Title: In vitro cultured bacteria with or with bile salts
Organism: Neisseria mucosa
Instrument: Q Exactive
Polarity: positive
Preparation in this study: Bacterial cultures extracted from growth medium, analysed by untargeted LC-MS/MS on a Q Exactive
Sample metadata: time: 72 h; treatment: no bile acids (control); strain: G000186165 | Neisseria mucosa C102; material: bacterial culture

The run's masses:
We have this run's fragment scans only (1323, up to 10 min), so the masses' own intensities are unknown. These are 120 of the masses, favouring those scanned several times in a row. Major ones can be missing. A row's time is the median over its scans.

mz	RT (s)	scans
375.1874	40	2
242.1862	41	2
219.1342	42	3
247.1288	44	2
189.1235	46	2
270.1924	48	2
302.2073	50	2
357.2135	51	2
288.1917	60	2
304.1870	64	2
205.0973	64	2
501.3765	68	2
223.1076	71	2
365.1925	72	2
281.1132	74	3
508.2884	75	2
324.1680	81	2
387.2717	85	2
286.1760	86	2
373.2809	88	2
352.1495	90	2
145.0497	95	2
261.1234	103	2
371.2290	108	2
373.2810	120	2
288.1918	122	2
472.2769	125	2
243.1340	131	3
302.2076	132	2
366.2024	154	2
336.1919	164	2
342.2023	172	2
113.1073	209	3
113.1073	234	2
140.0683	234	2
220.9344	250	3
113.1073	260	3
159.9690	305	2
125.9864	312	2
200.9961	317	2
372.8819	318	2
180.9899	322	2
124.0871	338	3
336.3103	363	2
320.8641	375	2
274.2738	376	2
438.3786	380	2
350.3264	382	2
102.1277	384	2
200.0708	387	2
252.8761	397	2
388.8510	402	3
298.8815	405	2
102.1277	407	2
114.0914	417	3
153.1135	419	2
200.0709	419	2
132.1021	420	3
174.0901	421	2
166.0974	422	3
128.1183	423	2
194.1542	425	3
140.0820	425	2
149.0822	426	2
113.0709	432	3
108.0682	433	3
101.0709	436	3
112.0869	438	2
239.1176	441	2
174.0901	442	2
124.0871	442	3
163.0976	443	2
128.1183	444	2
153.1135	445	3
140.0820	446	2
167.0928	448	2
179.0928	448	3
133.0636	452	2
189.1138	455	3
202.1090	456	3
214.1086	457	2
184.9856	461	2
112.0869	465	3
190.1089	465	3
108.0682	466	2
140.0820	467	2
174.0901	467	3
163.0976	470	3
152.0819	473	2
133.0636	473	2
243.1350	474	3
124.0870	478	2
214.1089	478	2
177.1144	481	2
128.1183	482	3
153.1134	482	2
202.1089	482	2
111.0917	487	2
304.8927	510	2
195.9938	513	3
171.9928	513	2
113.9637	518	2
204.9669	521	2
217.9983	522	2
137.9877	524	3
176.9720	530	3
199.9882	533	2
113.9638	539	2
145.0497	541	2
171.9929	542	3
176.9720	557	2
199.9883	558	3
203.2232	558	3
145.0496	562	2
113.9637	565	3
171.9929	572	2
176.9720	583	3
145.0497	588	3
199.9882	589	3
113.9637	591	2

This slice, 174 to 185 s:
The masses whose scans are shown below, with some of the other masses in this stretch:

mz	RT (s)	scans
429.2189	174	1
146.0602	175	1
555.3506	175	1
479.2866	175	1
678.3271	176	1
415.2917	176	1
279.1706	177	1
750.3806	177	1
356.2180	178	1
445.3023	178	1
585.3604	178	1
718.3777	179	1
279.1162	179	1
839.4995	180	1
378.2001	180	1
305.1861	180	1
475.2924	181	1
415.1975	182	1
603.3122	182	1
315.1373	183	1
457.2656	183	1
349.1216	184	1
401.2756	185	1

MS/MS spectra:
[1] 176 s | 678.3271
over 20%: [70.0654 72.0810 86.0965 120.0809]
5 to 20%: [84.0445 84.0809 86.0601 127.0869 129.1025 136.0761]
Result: Likely formula C31H47N7O8S ([M+H]+, ion C31H48N7O8S+). Estimated probability 0.80.
Candidates for C31H47N7O8S [M+H]+, with the chance of each:
  CSCCC(NC(=O)C(C)NC(=O)C1CCCN1C(=O)C(NC(=O)C(CC(N)=O)NC(=O)C(N)Cc1ccccc1)C(C)C)C(=O)O (in silico): 0.11
  other: 0.89
Peak formulas, by exact mass:
  m/z 136.0761 C8H10NO+
  m/z 129.1025 C6H13N2O+
  m/z 127.0869 C6H11N2O+
  m/z 120.0809 C8H10N+
  m/z 86.0965 C5H12N+
  m/z 86.0601 C4H8NO+
  m/z 84.0809 C5H10N+
  m/z 84.0445 C4H6NO+
  m/z 72.0810 C4H10N+
  m/z 70.0654 C4H8N+

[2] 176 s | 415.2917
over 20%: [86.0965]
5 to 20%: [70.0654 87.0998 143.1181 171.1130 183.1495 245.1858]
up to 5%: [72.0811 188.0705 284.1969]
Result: Tentatively CC(C)CC(NC(=O)C(CC(C)C)NC(=O)C(NC(=O)C(C)N)C(C)C)C(=O)O or a related isomer (C20H38N4O5, [M+H]+). Estimated probability 0.51.
Peak formulas, by exact mass:
  m/z 245.1858 C12H25N2O3+
  m/z 188.0705 C11H10NO2+
  m/z 183.1495 C10H19N2O+
  m/z 171.1130 C8H15N2O2+
  m/z 143.1181 C7H15N2O+
  m/z 86.0965 C5H12N+
  m/z 72.0811 C4H10N+
  m/z 70.0654 C4H8N+

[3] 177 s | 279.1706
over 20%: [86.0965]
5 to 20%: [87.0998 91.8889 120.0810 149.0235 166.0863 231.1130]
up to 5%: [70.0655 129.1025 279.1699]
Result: Tentatively H-Leu-Phe-OH, CC(C)CC(N)C(=O)NC(Cc1ccccc1)C(=O)O or a related isomer (C15H22N2O3, [M+H]+). Estimated probability 0.51. Class: Carboxylic acids and derivatives.
Peak formulas, by exact mass:
  m/z 279.1699 C15H23N2O3+ (precursor)
  m/z 231.1130 C13H15N2O2+
  m/z 166.0863 C9H12NO2+
  m/z 149.0235 C8H5O3+
  m/z 120.0810 C8H10N+
  m/z 86.0965 C5H12N+

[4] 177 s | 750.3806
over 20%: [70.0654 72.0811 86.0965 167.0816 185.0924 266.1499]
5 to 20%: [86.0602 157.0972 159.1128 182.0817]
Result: Likely formula C38H51N7O9 ([M+H]+, ion C38H52N7O9+). Estimated probability 0.83.
Candidates for C38H51N7O9 [M+H]+, with the chance of each:
  CC(C)C(N)C(=O)NC(Cc1c[nH]c2ccccc12)C(=O)N1CCCC1C(=O)NC(CO)C(=O)NC(C(=O)NC(Cc1ccc(O)cc1)C(=O)O)C(C)C (in silico): 0.11
  CC(C)C(NC(=O)C(CO)NC(=O)C1CCCN1C(=O)C(NC(=O)C(N)Cc1c[nH]c2ccccc12)C(C)C)C(=O)NC(Cc1ccc(O)cc1)C(=O)O: 0.04
  other: 0.85
Peak formulas, by exact mass:
  m/z 266.1499 C13H20N3O3+
  m/z 185.0924 C8H13N2O3+
  m/z 182.0817 C9H12NO3+
  m/z 167.0816 C8H11N2O2+
  m/z 159.1128 C7H15N2O2+
  m/z 157.0972 C7H13N2O2+
  m/z 86.0965 C5H12N+
  m/z 86.0602 C4H8NO+
  m/z 72.0811 C4H10N+
  m/z 70.0654 C4H8N+

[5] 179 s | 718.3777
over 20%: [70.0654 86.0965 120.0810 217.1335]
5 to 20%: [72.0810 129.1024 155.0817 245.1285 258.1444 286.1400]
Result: Low-mass fragments fit 155.0817 C7H11N2O2+, 129.1024 C6H13N2O+, 120.0810 C8H10N+, 86.0965 C5H12N+, 72.0810 C4H10N+, 70.0654 C4H8N+. Often a marker: 120.0810 (phenylalanine immonium), 86.0965 (leucine or isoleucine immonium), 70.0654 (proline immonium); isomers are possible. No confident formula. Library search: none.

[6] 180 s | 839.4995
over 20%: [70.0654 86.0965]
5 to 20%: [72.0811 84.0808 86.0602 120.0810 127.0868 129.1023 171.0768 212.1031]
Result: Low-mass fragments fit 171.0768 C7H11N2O3+, 129.1023 C6H13N2O+, 127.0868 C6H11N2O+, 120.0810 C8H10N+, 86.0965 C5H12N+, 86.0602 C4H8NO+, 84.0808 C5H10N+, 72.0811 C4H10N+, 70.0654 C4H8N+. Often a marker: 86.0965 (leucine or isoleucine immonium), 70.0654 (proline immonium); isomers are possible. No confident formula. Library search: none.

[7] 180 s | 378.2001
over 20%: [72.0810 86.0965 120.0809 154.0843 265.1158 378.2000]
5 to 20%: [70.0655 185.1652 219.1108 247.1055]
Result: Likely formula C17H29N3O5 ([M+Na]+, ion C17H29N3NaO5+). Estimated probability 0.73.
Peak formulas, by exact mass:
  m/z 378.2000 C17H29N3NaO5+ (precursor)
  m/z 265.1158 C11H18N2NaO4+
  m/z 247.1055 C11H16N2NaO3+
  m/z 219.1108 C10H16N2NaO2+
  m/z 185.1652 C10H21N2O+
  m/z 154.0843 C6H13NNaO2+
  m/z 120.0809 C8H10N+
  m/z 86.0965 C5H12N+
  m/z 72.0810 C4H10N+
  m/z 70.0655 C4H8N+

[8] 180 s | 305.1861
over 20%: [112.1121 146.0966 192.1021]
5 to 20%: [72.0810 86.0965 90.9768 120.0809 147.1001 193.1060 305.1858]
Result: Likely formula C17H24N2O3 ([M+H]+, ion C17H25N2O3+). Estimated probability 0.75. Class: Carboxylic acids and derivatives.
Peak formulas, by exact mass:
  m/z 305.1858 C17H25N2O3+ (precursor)
  m/z 192.1021 C11H14NO2+
  m/z 146.0966 C10H12N+
  m/z 120.0809 C8H10N+
  m/z 112.1121 C7H14N+
  m/z 86.0965 C5H12N+
  m/z 72.0810 C4H10N+

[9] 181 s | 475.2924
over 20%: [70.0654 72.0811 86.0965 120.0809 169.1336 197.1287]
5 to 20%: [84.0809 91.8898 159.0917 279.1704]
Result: Likely formula C25H38N4O5 ([M+H]+, ion C25H39N4O5+). This scan alone may not settle the call. Estimated probability 0.80.
Candidates for C25H38N4O5 [M+H]+, with the chance of each:
  CCC(C)C(NC(=O)C1CCCN1C(=O)C(Cc1ccccc1)NC(=O)C(N)C(C)C)C(=O)O (in silico): 0.10
  CC(C)CC(NC(=O)C1CCCN1C(=O)C(Cc1ccccc1)NC(=O)C(N)C(C)C)C(=O)O (in silico): 0.04
  other: 0.86
Peak formulas, by exact mass:
  m/z 279.1704 C15H23N2O3+
  m/z 197.1287 C10H17N2O2+
  m/z 169.1336 C9H17N2O+
  m/z 159.0917 C10H11N2+
  m/z 120.0809 C8H10N+
  m/z 86.0965 C5H12N+
  m/z 84.0809 C5H10N+
  m/z 72.0811 C4H10N+
  m/z 70.0654 C4H8N+

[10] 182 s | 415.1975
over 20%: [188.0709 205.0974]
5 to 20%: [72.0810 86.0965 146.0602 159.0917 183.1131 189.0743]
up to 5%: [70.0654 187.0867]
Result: Likely formula C21H26N4O5 ([M+H]+, ion C21H27N4O5+). Estimated probability 0.85. Class: Carboxylic acids and derivatives.
Candidates for C21H26N4O5 [M+H]+, with the chance of each:
  CC(C)C(NC(=O)C1CCC(=O)N1)C(=O)NC(Cc1c[nH]c2ccccc12)C(=O)O (in silico): 0.14
  other: 0.86
Peak formulas, by exact mass:
  m/z 205.0974 C11H13N2O2+
  m/z 188.0709 C11H10NO2+
  m/z 187.0867 C11H11N2O+
  m/z 183.1131 C9H15N2O2+
  m/z 159.0917 C10H11N2+
  m/z 146.0602 C9H8NO+
  m/z 86.0965 C5H12N+
  m/z 72.0810 C4H10N+

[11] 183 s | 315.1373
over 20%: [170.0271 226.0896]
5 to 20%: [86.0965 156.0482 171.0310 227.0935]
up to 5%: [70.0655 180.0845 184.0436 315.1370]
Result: Low-mass fragments fit 86.0965 C5H12N+. Formula candidates: C14H23N2O4S+ 0.40. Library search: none.

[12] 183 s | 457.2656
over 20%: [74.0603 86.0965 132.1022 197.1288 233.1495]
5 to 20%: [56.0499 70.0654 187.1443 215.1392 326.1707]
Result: Likely formula C21H36N4O7 ([M+H]+, ion C21H37N4O7+). Estimated probability 0.85. Class: Polypeptides.
Peak formulas, by exact mass:
  m/z 326.1707 C15H24N3O5+
  m/z 233.1495 C10H21N2O4+
  m/z 215.1392 C10H19N2O3+
  m/z 197.1288 C10H17N2O2+
  m/z 187.1443 C9H19N2O2+
  m/z 132.1022 C6H14NO2+
  m/z 86.0965 C5H12N+
  m/z 74.0603 C3H8NO+
  m/z 70.0654 C4H8N+
  m/z 56.0499 C3H6N+

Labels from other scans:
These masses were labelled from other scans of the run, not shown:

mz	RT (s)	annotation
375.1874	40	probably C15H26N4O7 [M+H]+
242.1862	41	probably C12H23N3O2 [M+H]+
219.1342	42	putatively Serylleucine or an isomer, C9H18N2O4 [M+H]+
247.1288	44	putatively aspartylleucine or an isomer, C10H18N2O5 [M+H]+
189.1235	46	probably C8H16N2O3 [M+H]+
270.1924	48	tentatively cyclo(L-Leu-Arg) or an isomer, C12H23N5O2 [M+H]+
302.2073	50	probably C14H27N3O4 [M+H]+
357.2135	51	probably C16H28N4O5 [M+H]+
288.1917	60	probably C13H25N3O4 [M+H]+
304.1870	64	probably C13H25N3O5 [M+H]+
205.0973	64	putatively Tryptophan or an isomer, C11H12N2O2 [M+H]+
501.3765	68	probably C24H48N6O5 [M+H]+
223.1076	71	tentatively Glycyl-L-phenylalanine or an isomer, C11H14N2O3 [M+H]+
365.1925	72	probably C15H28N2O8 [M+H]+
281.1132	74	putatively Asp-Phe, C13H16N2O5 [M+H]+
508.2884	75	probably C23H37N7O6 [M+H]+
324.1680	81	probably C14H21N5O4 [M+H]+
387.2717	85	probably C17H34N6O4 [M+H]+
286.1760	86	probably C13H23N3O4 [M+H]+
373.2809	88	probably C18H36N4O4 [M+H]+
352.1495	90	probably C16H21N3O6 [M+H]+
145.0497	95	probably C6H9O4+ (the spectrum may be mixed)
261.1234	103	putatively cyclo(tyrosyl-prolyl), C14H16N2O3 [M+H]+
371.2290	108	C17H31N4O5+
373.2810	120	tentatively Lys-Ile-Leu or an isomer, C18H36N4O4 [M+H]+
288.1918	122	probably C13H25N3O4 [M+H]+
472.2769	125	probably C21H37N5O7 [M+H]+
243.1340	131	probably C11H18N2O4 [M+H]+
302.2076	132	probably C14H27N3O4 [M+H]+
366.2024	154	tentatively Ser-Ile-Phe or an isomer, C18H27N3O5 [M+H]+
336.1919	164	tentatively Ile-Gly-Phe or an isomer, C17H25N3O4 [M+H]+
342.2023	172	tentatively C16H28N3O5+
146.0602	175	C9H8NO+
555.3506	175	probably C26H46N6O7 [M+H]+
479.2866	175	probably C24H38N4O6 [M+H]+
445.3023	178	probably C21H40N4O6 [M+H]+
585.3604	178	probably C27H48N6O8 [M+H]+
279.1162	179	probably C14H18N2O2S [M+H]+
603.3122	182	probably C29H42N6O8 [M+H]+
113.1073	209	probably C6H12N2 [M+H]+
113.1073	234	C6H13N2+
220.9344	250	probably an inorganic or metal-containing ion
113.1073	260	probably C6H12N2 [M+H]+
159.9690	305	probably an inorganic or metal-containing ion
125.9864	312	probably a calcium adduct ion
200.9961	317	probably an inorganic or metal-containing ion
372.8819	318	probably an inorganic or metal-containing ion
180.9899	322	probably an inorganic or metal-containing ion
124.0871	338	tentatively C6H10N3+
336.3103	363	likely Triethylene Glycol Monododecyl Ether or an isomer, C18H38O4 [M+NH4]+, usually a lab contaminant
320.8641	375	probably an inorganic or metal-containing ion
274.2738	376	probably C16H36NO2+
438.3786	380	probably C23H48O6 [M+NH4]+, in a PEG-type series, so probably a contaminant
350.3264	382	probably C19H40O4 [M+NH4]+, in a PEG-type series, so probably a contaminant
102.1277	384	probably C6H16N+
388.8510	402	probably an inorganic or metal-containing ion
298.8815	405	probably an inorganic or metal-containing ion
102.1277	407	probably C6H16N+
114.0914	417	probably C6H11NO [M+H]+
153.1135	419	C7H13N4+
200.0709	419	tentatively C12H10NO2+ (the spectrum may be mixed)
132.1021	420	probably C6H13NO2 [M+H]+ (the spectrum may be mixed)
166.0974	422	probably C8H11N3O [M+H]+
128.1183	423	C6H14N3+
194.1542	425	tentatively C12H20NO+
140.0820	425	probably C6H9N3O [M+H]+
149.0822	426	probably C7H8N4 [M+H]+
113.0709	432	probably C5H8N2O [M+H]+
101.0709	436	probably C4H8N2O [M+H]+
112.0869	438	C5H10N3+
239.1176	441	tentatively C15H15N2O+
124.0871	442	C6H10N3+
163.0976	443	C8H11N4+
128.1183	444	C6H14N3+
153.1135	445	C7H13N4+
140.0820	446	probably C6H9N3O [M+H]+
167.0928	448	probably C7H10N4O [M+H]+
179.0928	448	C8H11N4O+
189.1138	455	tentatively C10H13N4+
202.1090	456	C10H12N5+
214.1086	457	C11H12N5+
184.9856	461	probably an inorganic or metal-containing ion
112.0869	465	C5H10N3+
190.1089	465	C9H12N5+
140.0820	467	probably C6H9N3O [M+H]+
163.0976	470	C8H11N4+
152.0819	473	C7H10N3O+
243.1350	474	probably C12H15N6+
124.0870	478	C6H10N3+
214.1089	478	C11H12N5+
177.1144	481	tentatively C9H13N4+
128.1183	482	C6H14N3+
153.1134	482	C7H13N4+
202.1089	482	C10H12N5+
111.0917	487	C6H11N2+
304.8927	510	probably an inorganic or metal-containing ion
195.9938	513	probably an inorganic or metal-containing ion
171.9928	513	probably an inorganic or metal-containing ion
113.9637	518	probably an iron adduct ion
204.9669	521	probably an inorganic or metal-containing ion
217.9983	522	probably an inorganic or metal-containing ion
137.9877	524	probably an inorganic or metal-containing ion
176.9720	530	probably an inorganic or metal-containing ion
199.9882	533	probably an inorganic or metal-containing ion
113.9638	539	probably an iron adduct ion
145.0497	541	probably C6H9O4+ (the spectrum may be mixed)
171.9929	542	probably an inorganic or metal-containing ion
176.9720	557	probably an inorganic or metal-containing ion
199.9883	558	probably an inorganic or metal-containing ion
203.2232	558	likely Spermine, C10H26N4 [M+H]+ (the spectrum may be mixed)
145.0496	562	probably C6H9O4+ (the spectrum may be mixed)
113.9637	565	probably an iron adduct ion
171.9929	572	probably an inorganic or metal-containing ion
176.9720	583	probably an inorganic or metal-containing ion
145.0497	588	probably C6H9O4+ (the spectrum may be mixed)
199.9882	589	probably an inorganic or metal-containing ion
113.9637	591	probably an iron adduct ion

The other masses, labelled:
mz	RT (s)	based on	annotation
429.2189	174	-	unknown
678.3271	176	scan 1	probably C31H47N7O8S [M+H]+
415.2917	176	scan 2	tentatively CC(C)CC(NC(=O)C(CC(C)C)NC(=O)C(NC(=O)C(C)N)C(C)C)C(=O)O or an isomer, C20H38N4O5 [M+H]+
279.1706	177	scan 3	tentatively H-Leu-Phe-OH or an isomer, C15H22N2O3 [M+H]+
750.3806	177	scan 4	probably C38H51N7O9 [M+H]+
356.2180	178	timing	probably [M+H]+ of the molecule that gives 378.2001 (C17H29N3O5)
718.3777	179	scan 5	unknown
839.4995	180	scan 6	unknown
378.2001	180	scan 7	probably C17H29N3O5 [M+Na]+
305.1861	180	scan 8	probably C17H24N2O3 [M+H]+
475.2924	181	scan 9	probably C25H38N4O5 [M+H]+
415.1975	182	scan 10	probably C21H26N4O5 [M+H]+
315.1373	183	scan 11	unknown
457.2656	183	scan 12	probably C21H36N4O7 [M+H]+
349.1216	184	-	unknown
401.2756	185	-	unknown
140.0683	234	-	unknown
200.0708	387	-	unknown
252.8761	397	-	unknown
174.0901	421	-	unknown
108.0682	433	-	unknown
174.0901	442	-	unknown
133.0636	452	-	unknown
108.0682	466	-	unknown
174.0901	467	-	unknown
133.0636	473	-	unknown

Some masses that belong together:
- At 180 s, 2 masses probably come from one molecule, C17H29N3O5: 378.2001 [M+Na]+ and 356.2180 [M+H]+.